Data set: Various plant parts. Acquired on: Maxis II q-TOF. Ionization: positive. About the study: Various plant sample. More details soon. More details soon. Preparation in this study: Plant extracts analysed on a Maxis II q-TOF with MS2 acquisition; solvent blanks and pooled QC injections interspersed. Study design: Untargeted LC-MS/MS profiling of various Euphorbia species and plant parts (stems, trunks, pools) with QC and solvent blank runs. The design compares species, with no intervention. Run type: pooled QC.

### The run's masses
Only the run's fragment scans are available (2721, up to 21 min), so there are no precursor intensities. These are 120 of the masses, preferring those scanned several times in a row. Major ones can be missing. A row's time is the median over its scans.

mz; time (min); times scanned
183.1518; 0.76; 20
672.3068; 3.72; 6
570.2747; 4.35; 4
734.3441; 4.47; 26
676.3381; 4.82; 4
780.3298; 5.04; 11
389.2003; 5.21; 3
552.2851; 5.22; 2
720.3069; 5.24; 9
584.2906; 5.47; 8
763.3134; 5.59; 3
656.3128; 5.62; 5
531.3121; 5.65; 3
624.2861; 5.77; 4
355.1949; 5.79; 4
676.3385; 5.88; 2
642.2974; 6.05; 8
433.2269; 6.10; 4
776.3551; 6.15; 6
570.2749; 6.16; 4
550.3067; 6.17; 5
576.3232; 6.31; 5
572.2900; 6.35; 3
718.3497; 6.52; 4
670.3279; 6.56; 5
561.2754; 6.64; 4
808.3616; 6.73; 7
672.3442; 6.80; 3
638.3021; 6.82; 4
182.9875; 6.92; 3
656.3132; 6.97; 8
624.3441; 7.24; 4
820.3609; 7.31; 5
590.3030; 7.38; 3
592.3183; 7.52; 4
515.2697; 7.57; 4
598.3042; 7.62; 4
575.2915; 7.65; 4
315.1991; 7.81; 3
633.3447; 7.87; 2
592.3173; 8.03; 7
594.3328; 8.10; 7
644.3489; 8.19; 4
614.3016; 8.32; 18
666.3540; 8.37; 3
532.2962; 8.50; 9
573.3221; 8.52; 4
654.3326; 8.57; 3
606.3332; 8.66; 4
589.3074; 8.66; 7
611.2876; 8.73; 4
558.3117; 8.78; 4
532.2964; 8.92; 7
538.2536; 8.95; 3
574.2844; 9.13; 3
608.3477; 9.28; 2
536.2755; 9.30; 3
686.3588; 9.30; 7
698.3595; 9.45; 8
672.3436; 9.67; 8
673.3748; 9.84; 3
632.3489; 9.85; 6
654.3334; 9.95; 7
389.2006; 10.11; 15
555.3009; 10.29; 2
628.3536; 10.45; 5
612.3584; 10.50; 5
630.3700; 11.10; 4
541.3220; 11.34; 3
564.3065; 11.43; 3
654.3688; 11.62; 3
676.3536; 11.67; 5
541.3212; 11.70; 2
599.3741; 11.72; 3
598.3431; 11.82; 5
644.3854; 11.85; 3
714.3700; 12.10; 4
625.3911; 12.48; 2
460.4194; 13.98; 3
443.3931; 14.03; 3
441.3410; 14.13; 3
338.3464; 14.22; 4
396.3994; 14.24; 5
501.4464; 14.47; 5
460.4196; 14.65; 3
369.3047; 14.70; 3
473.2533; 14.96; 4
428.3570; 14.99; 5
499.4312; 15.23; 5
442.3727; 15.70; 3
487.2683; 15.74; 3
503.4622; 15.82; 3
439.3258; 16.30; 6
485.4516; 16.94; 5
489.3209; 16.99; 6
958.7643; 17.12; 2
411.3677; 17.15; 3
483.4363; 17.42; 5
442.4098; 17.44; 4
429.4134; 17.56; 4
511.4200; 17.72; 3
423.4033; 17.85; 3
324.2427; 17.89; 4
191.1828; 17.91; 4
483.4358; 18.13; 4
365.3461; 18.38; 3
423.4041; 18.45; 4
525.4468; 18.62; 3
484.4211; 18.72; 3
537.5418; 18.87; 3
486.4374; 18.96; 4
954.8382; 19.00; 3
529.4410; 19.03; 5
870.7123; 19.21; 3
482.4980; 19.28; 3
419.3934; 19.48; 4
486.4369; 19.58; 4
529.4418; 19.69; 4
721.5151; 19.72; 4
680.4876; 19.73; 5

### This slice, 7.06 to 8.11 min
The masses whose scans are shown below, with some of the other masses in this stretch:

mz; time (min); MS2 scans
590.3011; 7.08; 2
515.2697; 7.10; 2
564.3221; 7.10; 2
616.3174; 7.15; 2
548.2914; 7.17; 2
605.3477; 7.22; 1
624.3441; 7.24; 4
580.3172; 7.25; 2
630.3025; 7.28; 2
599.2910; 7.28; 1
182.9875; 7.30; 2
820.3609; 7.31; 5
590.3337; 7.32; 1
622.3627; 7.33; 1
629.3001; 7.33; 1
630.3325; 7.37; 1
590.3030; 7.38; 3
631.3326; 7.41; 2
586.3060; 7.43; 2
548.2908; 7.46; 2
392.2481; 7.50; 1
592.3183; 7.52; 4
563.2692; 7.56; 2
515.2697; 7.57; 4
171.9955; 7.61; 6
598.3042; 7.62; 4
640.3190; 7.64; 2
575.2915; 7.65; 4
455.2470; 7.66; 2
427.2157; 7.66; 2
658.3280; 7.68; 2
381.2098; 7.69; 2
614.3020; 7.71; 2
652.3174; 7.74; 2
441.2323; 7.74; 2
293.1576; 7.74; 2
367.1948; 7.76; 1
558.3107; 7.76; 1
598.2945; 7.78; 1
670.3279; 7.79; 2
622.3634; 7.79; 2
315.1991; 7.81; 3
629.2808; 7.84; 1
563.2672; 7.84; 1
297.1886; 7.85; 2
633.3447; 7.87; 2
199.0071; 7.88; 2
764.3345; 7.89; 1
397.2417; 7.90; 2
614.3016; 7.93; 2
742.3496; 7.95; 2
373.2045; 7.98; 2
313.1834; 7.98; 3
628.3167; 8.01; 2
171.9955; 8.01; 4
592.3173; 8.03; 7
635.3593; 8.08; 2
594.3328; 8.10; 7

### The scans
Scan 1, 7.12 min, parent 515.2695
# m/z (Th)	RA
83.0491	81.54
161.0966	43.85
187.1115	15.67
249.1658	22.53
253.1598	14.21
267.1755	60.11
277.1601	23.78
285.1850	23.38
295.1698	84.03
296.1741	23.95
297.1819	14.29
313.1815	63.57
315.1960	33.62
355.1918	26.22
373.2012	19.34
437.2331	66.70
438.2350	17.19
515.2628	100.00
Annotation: Best ion formula, uncertain: C29H39O8+. A better scan would help confirm this. Confidence 0.72.
Peak formulas, by exact mass:
83.0491 C5H7O+
161.0966 C11H13O+
187.1115 C13H15O+
249.1658 C19H21+
253.1598 C18H21O+
267.1755 C19H23O+
277.1601 C20H21O+
285.1850 C19H25O2+
295.1698 C20H23O2+
297.1819 C20H25O2+
315.1960 C20H27O3+
355.1918 C22H27O4+ (C7H12O4 lost)
373.2012 C22H29O5+ (C7H10O3 lost)
437.2331 C27H33O5+ (C2H6O3 lost)
515.2628 C29H39O8+ precursor

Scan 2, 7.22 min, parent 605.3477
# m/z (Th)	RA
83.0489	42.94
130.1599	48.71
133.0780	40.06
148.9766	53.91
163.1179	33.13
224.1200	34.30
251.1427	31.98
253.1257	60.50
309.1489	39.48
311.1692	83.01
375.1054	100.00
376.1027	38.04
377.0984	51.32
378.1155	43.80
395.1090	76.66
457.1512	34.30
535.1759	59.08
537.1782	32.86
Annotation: Small ions: 130.1599 C8H20N+.

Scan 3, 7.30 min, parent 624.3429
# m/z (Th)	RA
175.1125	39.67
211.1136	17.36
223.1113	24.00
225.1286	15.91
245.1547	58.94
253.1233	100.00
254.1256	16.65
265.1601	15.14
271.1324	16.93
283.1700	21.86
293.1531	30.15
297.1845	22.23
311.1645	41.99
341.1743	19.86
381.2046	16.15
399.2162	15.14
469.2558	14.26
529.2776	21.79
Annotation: Ion C32H50NO11+, likely [M+NH4]+ of C32H46O11; structure open. A better scan would help confirm this. Confidence 0.76.
Peak formulas, by exact mass:
175.1125 C12H15O+
211.1136 C15H15O+
223.1113 C16H15O+
225.1286 C16H17O+
245.1547 C16H21O2+
253.1233 C17H17O2+
265.1601 C19H21O+
271.1324 C17H19O3+
283.1700 C19H23O2+
293.1531 C20H21O2+
297.1845 C20H25O2+
311.1645 C20H23O3+
341.1743 C21H25O4+
399.2162 C24H31O5+
529.2776 C30H41O8+

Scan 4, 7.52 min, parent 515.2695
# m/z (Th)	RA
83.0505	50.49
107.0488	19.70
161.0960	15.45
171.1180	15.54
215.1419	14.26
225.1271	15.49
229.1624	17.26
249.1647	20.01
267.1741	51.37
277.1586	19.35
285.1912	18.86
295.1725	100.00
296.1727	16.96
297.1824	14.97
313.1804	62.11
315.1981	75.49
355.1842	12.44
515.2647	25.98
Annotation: Best ion formula, uncertain: C29H39O8+. A better scan would help confirm this. Confidence 0.68.
Peak formulas, by exact mass:
83.0505 C5H7O+
107.0488 C7H7O+
161.0960 C11H13O+
171.1180 C13H15+
215.1419 C15H19O+
225.1271 C16H17O+
249.1647 C19H21+
267.1741 C19H23O+
277.1586 C20H21O+
295.1725 C13H27O7+
297.1824 C20H25O2+
313.1804 C20H25O3+
315.1981 C20H27O3+
515.2647 C29H39O8+ precursor

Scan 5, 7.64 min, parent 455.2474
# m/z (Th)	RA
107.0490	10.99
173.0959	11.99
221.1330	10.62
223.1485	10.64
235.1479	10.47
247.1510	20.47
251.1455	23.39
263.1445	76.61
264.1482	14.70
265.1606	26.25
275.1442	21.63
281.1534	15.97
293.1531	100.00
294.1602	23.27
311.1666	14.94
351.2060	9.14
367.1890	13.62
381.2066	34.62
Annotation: Tentative formulas, best first: C27H35O6+ 0.11.

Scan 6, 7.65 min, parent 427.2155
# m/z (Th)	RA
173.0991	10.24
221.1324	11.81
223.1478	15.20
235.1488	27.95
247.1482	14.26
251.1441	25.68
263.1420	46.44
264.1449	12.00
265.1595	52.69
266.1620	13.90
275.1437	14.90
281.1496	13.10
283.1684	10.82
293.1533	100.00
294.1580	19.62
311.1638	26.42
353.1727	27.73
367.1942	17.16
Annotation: Probably not a sample metabolite as such: calcium adduct ion, CaC17H39O9+. Confidence 0.72.

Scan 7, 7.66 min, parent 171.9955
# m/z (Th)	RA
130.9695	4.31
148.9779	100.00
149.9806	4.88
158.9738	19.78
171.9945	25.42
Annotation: Likely inorganic or metal-containing ion. Confidence 0.80.

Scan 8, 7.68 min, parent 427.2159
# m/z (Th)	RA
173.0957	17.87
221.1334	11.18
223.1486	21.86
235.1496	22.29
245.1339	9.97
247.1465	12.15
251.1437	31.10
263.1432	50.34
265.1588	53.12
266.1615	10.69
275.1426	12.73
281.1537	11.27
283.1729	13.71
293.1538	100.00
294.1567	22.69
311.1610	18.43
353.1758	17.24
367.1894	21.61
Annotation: Probably not a sample metabolite as such: calcium adduct ion, CaC17H39O9+. Confidence 0.72.

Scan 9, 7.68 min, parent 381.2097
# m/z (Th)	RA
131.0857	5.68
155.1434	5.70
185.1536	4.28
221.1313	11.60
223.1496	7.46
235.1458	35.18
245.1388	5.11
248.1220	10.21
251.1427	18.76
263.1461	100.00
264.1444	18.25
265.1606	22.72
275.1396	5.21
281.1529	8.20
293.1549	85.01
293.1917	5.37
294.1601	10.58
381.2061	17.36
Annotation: Composition C24H29O4+; not identified further. Confidence 0.97.
Peak formulas, by exact mass:
131.0857 C10H11+
155.1434 C10H19O+
185.1536 C11H21O2+ (C13H8O2 lost)
221.1313 C17H17+ (C7H12O4 lost)
223.1496 C17H19+ (C7H10O4 lost)
235.1458 C18H19+ (C6H10O4 lost)
251.1427 C18H19O+ (C6H10O3 lost)
265.1606 C19H21O+ (C5H8O3 lost)
275.1396 C20H19O+ (C4H10O3 lost)
281.1529 C19H21O2+ (C5H8O2 lost)
293.1549 C20H21O2+ (C4H8O2 lost)
293.1917 C21H25O+ (C3H4O3 lost)
381.2061 C24H29O4+ precursor

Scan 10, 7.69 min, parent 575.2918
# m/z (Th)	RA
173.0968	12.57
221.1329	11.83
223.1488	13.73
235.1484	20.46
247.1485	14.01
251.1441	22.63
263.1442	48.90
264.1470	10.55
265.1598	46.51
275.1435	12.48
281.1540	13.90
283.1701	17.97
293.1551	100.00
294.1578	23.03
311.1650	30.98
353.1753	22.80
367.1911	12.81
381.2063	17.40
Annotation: Best ion formula, uncertain: C31H43O10+. This ion alone may not settle the call. Confidence 0.54.
Peak formulas, by exact mass:
173.0968 C12H13O+
221.1329 C17H17+
223.1488 C17H19+
235.1484 C18H19+
247.1485 C19H19+
251.1441 C18H19O+
263.1442 C19H19O+
265.1598 C19H21O+
275.1435 C20H19O+
281.1540 C19H21O2+
283.1701 C19H23O2+
293.1551 C20H21O2+
311.1650 C20H23O3+
353.1753 C22H25O4+
367.1911 C23H27O4+
381.2063 C24H29O4+ (C7H14O6 lost)

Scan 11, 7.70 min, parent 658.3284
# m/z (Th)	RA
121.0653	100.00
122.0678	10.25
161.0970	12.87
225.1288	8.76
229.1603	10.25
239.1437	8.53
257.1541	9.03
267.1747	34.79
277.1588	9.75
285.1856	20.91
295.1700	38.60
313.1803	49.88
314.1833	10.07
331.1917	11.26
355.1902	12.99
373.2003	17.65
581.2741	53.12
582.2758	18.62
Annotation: Best ion formula, uncertain: C35H48NO11+. This ion alone may not settle the call. Confidence 0.60.
Peak formulas, by exact mass:
121.0653 C8H9O+
161.0970 C11H13O+
225.1288 C16H17O+
229.1603 C16H21O+
239.1437 C17H19O+
257.1541 C17H21O2+
267.1747 C19H23O+
277.1588 C20H21O+
285.1856 C19H25O2+
295.1700 C20H23O2+
313.1803 C20H25O3+
331.1917 C20H27O4+
355.1902 C22H27O4+
373.2003 C22H29O5+
581.2741 C33H41O9+ (C2H7NO2 lost)

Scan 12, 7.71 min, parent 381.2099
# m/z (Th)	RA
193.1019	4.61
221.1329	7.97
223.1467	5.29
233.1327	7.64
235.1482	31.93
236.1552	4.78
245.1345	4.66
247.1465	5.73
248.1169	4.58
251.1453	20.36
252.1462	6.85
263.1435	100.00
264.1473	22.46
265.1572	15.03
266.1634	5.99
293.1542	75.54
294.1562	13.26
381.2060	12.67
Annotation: Best ion formula, uncertain: C24H29O4+. Confidence 0.70.
Peak formulas, by exact mass:
193.1019 C15H13+ (C9H16O4 lost)
221.1329 C17H17+ (C7H12O4 lost)
223.1467 C17H19+ (C7H10O4 lost)
233.1327 C18H17+ (C6H12O4 lost)
235.1482 C18H19+ (C6H10O4 lost)
245.1345 C19H17+ (C5H12O4 lost)
247.1465 C19H19+ (C5H10O4 lost)
251.1453 C18H19O+ (C6H10O3 lost)
263.1435 C19H19O+ (C5H10O3 lost)
265.1572 C19H21O+ (C5H8O3 lost)
293.1542 C20H21O2+ (C4H8O2 lost)
381.2060 C24H29O4+ precursor

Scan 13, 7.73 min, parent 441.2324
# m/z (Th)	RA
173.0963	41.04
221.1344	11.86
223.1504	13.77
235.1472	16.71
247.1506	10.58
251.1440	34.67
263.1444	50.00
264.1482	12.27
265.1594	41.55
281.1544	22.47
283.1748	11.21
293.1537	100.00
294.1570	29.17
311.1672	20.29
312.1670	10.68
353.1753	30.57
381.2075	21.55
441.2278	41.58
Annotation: Best ion formula, uncertain: C26H33O6+. A better scan would help confirm this. Confidence 0.62.
Peak formulas, by exact mass:
173.0963 C12H13O+
221.1344 C17H17+
235.1472 C18H19+
247.1506 C12H23O5+ (C14H10O lost)
251.1440 C18H19O+ (C8H14O5 lost)
263.1444 C19H19O+ (C7H14O5 lost)
265.1594 C19H21O+ (C7H12O5 lost)
281.1544 C19H21O2+ (C7H12O4 lost)
293.1537 C20H21O2+ (C6H12O4 lost)
311.1672 C20H23O3+ (C6H10O3 lost)
353.1753 C22H25O4+ (C4H8O2 lost)
381.2075 C24H29O4+ (C2H4O2 lost)
441.2278 C26H33O6+ precursor

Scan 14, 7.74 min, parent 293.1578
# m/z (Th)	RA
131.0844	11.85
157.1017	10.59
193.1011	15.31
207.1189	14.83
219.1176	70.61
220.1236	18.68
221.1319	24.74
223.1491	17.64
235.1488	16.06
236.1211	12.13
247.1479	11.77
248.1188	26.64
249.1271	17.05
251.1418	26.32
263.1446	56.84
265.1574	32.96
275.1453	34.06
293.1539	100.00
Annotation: Tentative formulas, best first: C17H25O2S+ 0.19. Mass differences fit H2O to 275.1453, CH2O to 263.1446.

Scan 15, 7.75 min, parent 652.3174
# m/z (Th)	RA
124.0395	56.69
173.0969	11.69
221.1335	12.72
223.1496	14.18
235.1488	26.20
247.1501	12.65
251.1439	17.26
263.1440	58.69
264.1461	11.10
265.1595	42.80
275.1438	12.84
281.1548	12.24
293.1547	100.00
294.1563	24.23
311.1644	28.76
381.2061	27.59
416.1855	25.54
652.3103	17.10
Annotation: Best ion formula, uncertain: C36H46NO10+. A better scan would help confirm this. Confidence 0.67.
Peak formulas, by exact mass:
124.0395 C6H6NO2+
173.0969 C12H13O+
221.1335 C17H17+
223.1496 C17H19+
235.1488 C18H19+
247.1501 C19H19+
251.1439 C18H19O+
263.1440 C19H19O+
265.1595 C19H21O+
275.1438 C20H19O+
281.1548 C19H21O2+
293.1547 C20H21O2+
311.1644 C20H23O3+
381.2061 C24H29O4+
416.1855 C26H26NO4+
652.3103 C36H46NO10+ precursor

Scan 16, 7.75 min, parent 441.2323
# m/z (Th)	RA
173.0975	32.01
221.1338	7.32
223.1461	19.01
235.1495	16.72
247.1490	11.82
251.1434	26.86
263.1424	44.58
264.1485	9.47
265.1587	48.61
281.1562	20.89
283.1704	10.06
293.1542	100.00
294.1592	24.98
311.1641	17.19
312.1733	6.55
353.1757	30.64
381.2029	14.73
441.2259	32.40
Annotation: Best ion formula, uncertain: C26H33O6+. A better scan would help confirm this. Confidence 0.85.
Peak formulas, by exact mass:
173.0975 C12H13O+
221.1338 C17H17+
223.1461 C17H19+
235.1495 C18H19+
247.1490 C19H19+ (C7H14O6 lost)
251.1434 C18H19O+ (C8H14O5 lost)
263.1424 C19H19O+ (C7H14O5 lost)
265.1587 C19H21O+ (C7H12O5 lost)
281.1562 C19H21O2+ (C7H12O4 lost)
283.1704 C19H23O2+ (C7H10O4 lost)
293.1542 C20H21O2+ (C6H12O4 lost)
311.1641 C20H23O3+ (C6H10O3 lost)
353.1757 C22H25O4+ (C4H8O2 lost)
381.2029 C24H29O4+ (C2H4O2 lost)
441.2259 C26H33O6+ precursor

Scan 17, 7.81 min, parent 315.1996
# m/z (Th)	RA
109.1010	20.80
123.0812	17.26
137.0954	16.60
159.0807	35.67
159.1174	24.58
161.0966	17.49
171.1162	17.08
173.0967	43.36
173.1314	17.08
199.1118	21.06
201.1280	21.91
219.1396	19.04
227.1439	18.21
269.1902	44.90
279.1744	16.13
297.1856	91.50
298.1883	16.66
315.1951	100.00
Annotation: Best ion formula, uncertain: C20H27O3+. Confidence 0.74.
Peak formulas, by exact mass:
109.1010 C8H13+
123.0812 C8H11O+ (C12H16O2 lost)
137.0954 C9H13O+ (C11H14O2 lost)
159.0807 C11H11O+ (C9H16O2 lost)
159.1174 C12H15+ (C8H12O3 lost)
161.0966 C11H13O+ (C9H14O2 lost)
171.1162 C13H15+ (C7H12O3 lost)
173.0967 C12H13O+ (C8H14O2 lost)
173.1314 C13H17+ (C7H10O3 lost)
199.1118 C14H15O+ (C6H12O2 lost)
201.1280 C14H17O+ (C6H10O2 lost)
219.1396 C14H19O2+ (C6H8O lost)
227.1439 C16H19O+ (C4H8O2 lost)
269.1902 C19H25O+ (CH2O2 lost)
279.1744 C20H23O+ (2 H2O lost)
297.1856 C20H25O2+ (H2O lost)
315.1951 C20H27O3+ precursor

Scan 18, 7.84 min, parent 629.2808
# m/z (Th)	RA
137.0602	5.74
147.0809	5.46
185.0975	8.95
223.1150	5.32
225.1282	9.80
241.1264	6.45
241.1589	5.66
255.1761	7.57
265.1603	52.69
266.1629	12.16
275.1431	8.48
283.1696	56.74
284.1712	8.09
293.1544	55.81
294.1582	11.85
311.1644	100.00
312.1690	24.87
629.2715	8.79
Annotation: Tentatively Resiniferatoxin, C=C(C)C12CC(C)C34OC(Cc5ccccc5)(OC1C3C=C(COC(=O)Cc1ccc(O)c(OC)c1)CC1(O)C(=O)C(C)=CC14)O2 or a related isomer (C37H40O9, [M+H]+). Confidence 0.68. Class: Prenol lipids.
Ranked candidates:
Resiniferatoxin, C=C(C)C12CC(C)C34OC(Cc5ccccc5)(OC1C3C=C(COC(=O)Cc1ccc(O)c(OC)c1)CC1(O)C(=O)C(C)=CC14)O2 as [M+H]+ (0.16)
C=C(C)C1(O)CC(C)C2(O)C(C=C(COC(=O)Cc3ccc(O)c(OC)c3)CC3(O)C(=O)C(C)=CC32)C1OC(=O)Cc1ccccc1 as [M+H-H2O]+ (0.10)
Proresiniferatoxin, C=C(C)C1(O)CC(C)C2(O)C(C=C(COC(=O)Cc3cc(O)cc(OC)c3)CC3(O)C(=O)C(C)=CC32)C1OC(=O)Cc1ccccc1 as [M+H-H2O]+ (0.04)
C=C(C)C1C(OC(=O)Cc2ccccc2)=CC(C)C2(O)C1C=C(COC(=O)Cc1ccc(O)c(OC)c1)CC1(O)C(=O)C(C)=CC12 as [M+H]+ (0.03)
something else (0.67)
Peak formulas, by exact mass:
137.0602 C8H9O2+
147.0809 C10H11O+
185.0975 C13H13O+
223.1150 C9H19O6+
225.1282 C16H17O+
241.1264 C9H21O7+
241.1589 C17H21O+
255.1761 C18H23O+
265.1603 C19H21O+
275.1431 C20H19O+
283.1696 C19H23O2+
293.1544 C20H21O2+
311.1644 C20H23O3+
629.2715 C37H41O9+ precursor

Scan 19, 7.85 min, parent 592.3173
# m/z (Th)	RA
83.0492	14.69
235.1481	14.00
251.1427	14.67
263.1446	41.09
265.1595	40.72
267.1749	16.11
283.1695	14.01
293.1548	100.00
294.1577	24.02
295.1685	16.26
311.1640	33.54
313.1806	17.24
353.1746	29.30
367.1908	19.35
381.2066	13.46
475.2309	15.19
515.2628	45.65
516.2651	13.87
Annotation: Ion C31H46NO10+, likely [M+NH4]+ of C31H42O10; structure open. A better scan would help confirm this. Confidence 0.79.
Peak formulas, by exact mass:
83.0492 C5H7O+
235.1481 C18H19+
251.1427 C18H19O+
263.1446 C19H19O+
265.1595 C19H21O+
267.1749 C19H23O+
283.1695 C19H23O2+
293.1548 C20H21O2+
295.1685 C20H23O2+
311.1640 C20H23O3+
313.1806 C20H25O3+
353.1746 C22H25O4+
367.1908 C23H27O4+
475.2309 C26H35O8+ (C5H11NO2 lost)
515.2628 C29H39O8+ (C2H7NO2 lost)

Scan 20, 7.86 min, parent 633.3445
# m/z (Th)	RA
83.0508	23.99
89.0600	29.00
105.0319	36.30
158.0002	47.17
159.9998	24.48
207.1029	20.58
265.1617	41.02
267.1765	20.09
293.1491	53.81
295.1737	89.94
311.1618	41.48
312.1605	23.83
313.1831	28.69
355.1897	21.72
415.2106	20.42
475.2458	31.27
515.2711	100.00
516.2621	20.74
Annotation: Small ions: 89.0600 C4H9O2+, 83.0508 C5H7O+.

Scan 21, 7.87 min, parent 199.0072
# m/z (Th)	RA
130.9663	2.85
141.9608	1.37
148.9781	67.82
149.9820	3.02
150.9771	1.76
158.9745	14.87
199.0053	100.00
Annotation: Likely inorganic or metal-containing ion. Confidence 0.80.

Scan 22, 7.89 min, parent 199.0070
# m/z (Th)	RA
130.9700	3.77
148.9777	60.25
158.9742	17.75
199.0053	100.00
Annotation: Likely inorganic or metal-containing ion. Confidence 0.80.

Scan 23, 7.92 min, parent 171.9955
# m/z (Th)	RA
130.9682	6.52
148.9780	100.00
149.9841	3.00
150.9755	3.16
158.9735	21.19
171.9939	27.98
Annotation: Likely inorganic or metal-containing ion. Confidence 0.80.

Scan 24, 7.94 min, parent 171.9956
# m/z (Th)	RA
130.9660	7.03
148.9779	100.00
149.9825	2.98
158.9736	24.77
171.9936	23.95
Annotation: Likely inorganic or metal-containing ion. Confidence 0.80.

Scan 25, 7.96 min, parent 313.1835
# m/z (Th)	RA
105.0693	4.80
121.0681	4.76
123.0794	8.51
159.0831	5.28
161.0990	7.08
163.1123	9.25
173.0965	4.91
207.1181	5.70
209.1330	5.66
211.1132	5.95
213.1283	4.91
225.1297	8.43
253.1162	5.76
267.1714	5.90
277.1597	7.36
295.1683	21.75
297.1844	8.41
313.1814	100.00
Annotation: Best ion formula, uncertain: C20H25O3+. A better scan would help confirm this. Confidence 0.73.
Peak formulas, by exact mass:
105.0693 C8H9+
123.0794 C8H11O+ (C12H14O2 lost)
163.1123 C11H15O+ (C9H10O2 lost)
173.0965 C12H13O+ (C8H12O2 lost)
207.1181 C16H15+ (C4H10O3 lost)
209.1330 C16H17+ (C4H8O3 lost)
211.1132 C15H15O+ (C5H10O2 lost)
213.1283 C15H17O+ (C5H8O2 lost)
267.1714 C19H23O+ (CH2O2 lost)
277.1597 C20H21O+ (2 H2O lost)
295.1683 C20H23O2+ (H2O lost)
313.1814 C20H25O3+ precursor

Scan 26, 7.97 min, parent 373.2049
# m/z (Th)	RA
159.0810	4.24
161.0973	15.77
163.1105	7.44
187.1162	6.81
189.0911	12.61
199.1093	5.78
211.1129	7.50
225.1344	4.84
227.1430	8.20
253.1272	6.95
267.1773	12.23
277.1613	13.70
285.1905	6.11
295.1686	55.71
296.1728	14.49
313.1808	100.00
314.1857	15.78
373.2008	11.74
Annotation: Ion C22H29O5+, likely [M+H]+ of C22H28O5; structure open. A better scan would help confirm this. Confidence 0.78.
Peak formulas, by exact mass:
159.0810 C11H11O+
161.0973 C11H13O+
163.1105 C11H15O+
189.0911 C12H13O2+ (C10H16O3 lost)
199.1093 C14H15O+ (C8H14O4 lost)
211.1129 C15H15O+ (C7H14O4 lost)
227.1430 C16H19O+ (C6H10O4 lost)
277.1613 C20H21O+
295.1686 C20H23O2+ (C2H6O3 lost)
313.1808 C20H25O3+ (C2H4O2 lost)
373.2008 C22H29O5+ precursor

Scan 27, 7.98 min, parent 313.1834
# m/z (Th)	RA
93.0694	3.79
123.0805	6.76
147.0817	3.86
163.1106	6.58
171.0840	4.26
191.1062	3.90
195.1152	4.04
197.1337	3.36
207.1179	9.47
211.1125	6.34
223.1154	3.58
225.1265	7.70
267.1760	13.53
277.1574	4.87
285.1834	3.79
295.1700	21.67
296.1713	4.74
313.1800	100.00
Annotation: Best ion formula, uncertain: C20H25O3+. Confidence 0.74.
Peak formulas, by exact mass:
93.0694 C7H9+
123.0805 C8H11O+ (C12H14O2 lost)
147.0817 C10H11O+ (C10H14O2 lost)
163.1106 C11H15O+ (C9H10O2 lost)
191.1062 C12H15O2+ (C8H10O lost)
195.1152 C15H15+ (C5H10O3 lost)
197.1337 C15H17+ (C5H8O3 lost)
207.1179 C16H15+ (C4H10O3 lost)
211.1125 C15H15O+ (C5H10O2 lost)
225.1265 C16H17O+ (C4H8O2 lost)
267.1760 C19H23O+ (CH2O2 lost)
277.1574 C20H21O+ (2 H2O lost)
285.1834 C19H25O2+ (CO lost)
295.1700 C20H23O2+ (H2O lost)
313.1800 C20H25O3+ precursor

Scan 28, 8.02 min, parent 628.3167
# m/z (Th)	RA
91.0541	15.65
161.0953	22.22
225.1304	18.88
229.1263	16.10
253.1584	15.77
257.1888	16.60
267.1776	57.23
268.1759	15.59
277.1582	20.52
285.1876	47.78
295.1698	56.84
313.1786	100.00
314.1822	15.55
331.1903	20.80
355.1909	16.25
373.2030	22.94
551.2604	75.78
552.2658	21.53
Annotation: Best ion formula, uncertain: C34H46NO10+. A better scan would help confirm this. Confidence 0.75.
Peak formulas, by exact mass:
91.0541 C7H7+
161.0953 C11H13O+
225.1304 C9H21O6+
253.1584 C18H21O+
257.1888 C18H25O+
267.1776 C12H27O6+
268.1759 C11H26NO6+
277.1582 C20H21O+
285.1876 C19H25O2+
295.1698 C20H23O2+
313.1786 C20H25O3+
331.1903 C20H27O4+
355.1909 C22H27O4+
551.2604 C32H39O8+ (C2H7NO2 lost)

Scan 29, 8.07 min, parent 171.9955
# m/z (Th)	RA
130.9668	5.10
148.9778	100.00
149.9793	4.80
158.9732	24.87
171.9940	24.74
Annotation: Likely inorganic or metal-containing ion. Confidence 0.80.

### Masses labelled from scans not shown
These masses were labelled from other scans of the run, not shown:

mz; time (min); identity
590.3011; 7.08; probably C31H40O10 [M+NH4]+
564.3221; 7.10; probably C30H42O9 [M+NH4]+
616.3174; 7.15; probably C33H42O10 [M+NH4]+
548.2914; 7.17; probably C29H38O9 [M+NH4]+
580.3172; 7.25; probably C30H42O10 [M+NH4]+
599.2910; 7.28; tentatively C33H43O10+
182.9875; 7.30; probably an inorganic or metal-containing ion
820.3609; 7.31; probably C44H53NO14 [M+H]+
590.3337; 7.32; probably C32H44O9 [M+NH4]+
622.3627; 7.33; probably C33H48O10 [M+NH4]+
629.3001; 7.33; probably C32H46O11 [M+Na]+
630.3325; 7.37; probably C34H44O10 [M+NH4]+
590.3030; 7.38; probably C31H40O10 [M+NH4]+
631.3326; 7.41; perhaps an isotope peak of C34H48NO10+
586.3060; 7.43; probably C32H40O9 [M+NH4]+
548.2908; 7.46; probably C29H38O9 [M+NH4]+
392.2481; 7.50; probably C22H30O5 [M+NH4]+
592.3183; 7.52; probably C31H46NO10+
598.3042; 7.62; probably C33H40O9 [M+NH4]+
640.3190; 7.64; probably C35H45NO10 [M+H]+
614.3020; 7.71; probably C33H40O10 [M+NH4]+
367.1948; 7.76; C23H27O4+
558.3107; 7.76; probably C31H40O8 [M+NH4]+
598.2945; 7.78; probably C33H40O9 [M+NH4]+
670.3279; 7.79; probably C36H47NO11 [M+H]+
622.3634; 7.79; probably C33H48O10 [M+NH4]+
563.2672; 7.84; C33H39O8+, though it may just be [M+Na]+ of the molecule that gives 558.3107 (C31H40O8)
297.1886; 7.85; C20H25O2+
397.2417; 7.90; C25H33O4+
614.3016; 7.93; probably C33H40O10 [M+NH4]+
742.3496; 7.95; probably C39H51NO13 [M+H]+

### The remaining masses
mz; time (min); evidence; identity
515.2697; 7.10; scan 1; tentatively C29H39O8+
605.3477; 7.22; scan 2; unknown
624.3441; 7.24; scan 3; probably C32H46O11 [M+NH4]+
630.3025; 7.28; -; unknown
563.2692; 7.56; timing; probably [M+H-H2O]+ of the molecule that gives 598.3042 (C33H40O9)
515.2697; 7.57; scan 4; tentatively C29H39O8+
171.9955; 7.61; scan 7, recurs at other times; probably an inorganic or metal-containing ion (perhaps background, or a peak's tail)
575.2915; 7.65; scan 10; tentatively C31H43O10+
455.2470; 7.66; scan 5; unknown
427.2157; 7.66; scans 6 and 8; probably a calcium adduct ion
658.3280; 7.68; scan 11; tentatively C35H48NO11+
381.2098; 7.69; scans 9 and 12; C24H29O4+
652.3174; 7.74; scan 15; tentatively C36H46NO10+
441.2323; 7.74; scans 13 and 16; tentatively C26H33O6+
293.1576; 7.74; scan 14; unknown
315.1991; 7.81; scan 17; tentatively C20H27O3+
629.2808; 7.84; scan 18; tentatively Resiniferatoxin or an isomer, C37H40O9 [M+H]+
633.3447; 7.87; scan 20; unknown
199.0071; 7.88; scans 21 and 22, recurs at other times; probably an inorganic or metal-containing ion (perhaps background, or a peak's tail)
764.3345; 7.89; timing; probably [M+Na]+ of the molecule that gives 742.3496 (C39H51NO13)
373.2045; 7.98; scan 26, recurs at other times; probably C22H28O5 [M+H]+ (perhaps background, or a peak's tail)
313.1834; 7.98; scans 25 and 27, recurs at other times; tentatively C20H25O3+ (perhaps background, or a peak's tail)
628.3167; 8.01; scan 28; tentatively C34H46NO10+
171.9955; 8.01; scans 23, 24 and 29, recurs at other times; probably an inorganic or metal-containing ion (perhaps background, or a peak's tail)
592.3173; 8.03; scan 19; probably C31H42O10 [M+NH4]+
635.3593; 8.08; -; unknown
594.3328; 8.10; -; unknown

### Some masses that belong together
- At 7.62 min, 2 masses probably come from one molecule, C33H40O9: 598.3042 [M+NH4]+ and 563.2692 [M+H-H2O]+.
- At 7.95 min, 2 masses probably come from one molecule, C39H51NO13: 742.3496 [M+H]+ and 764.3345 [M+Na]+.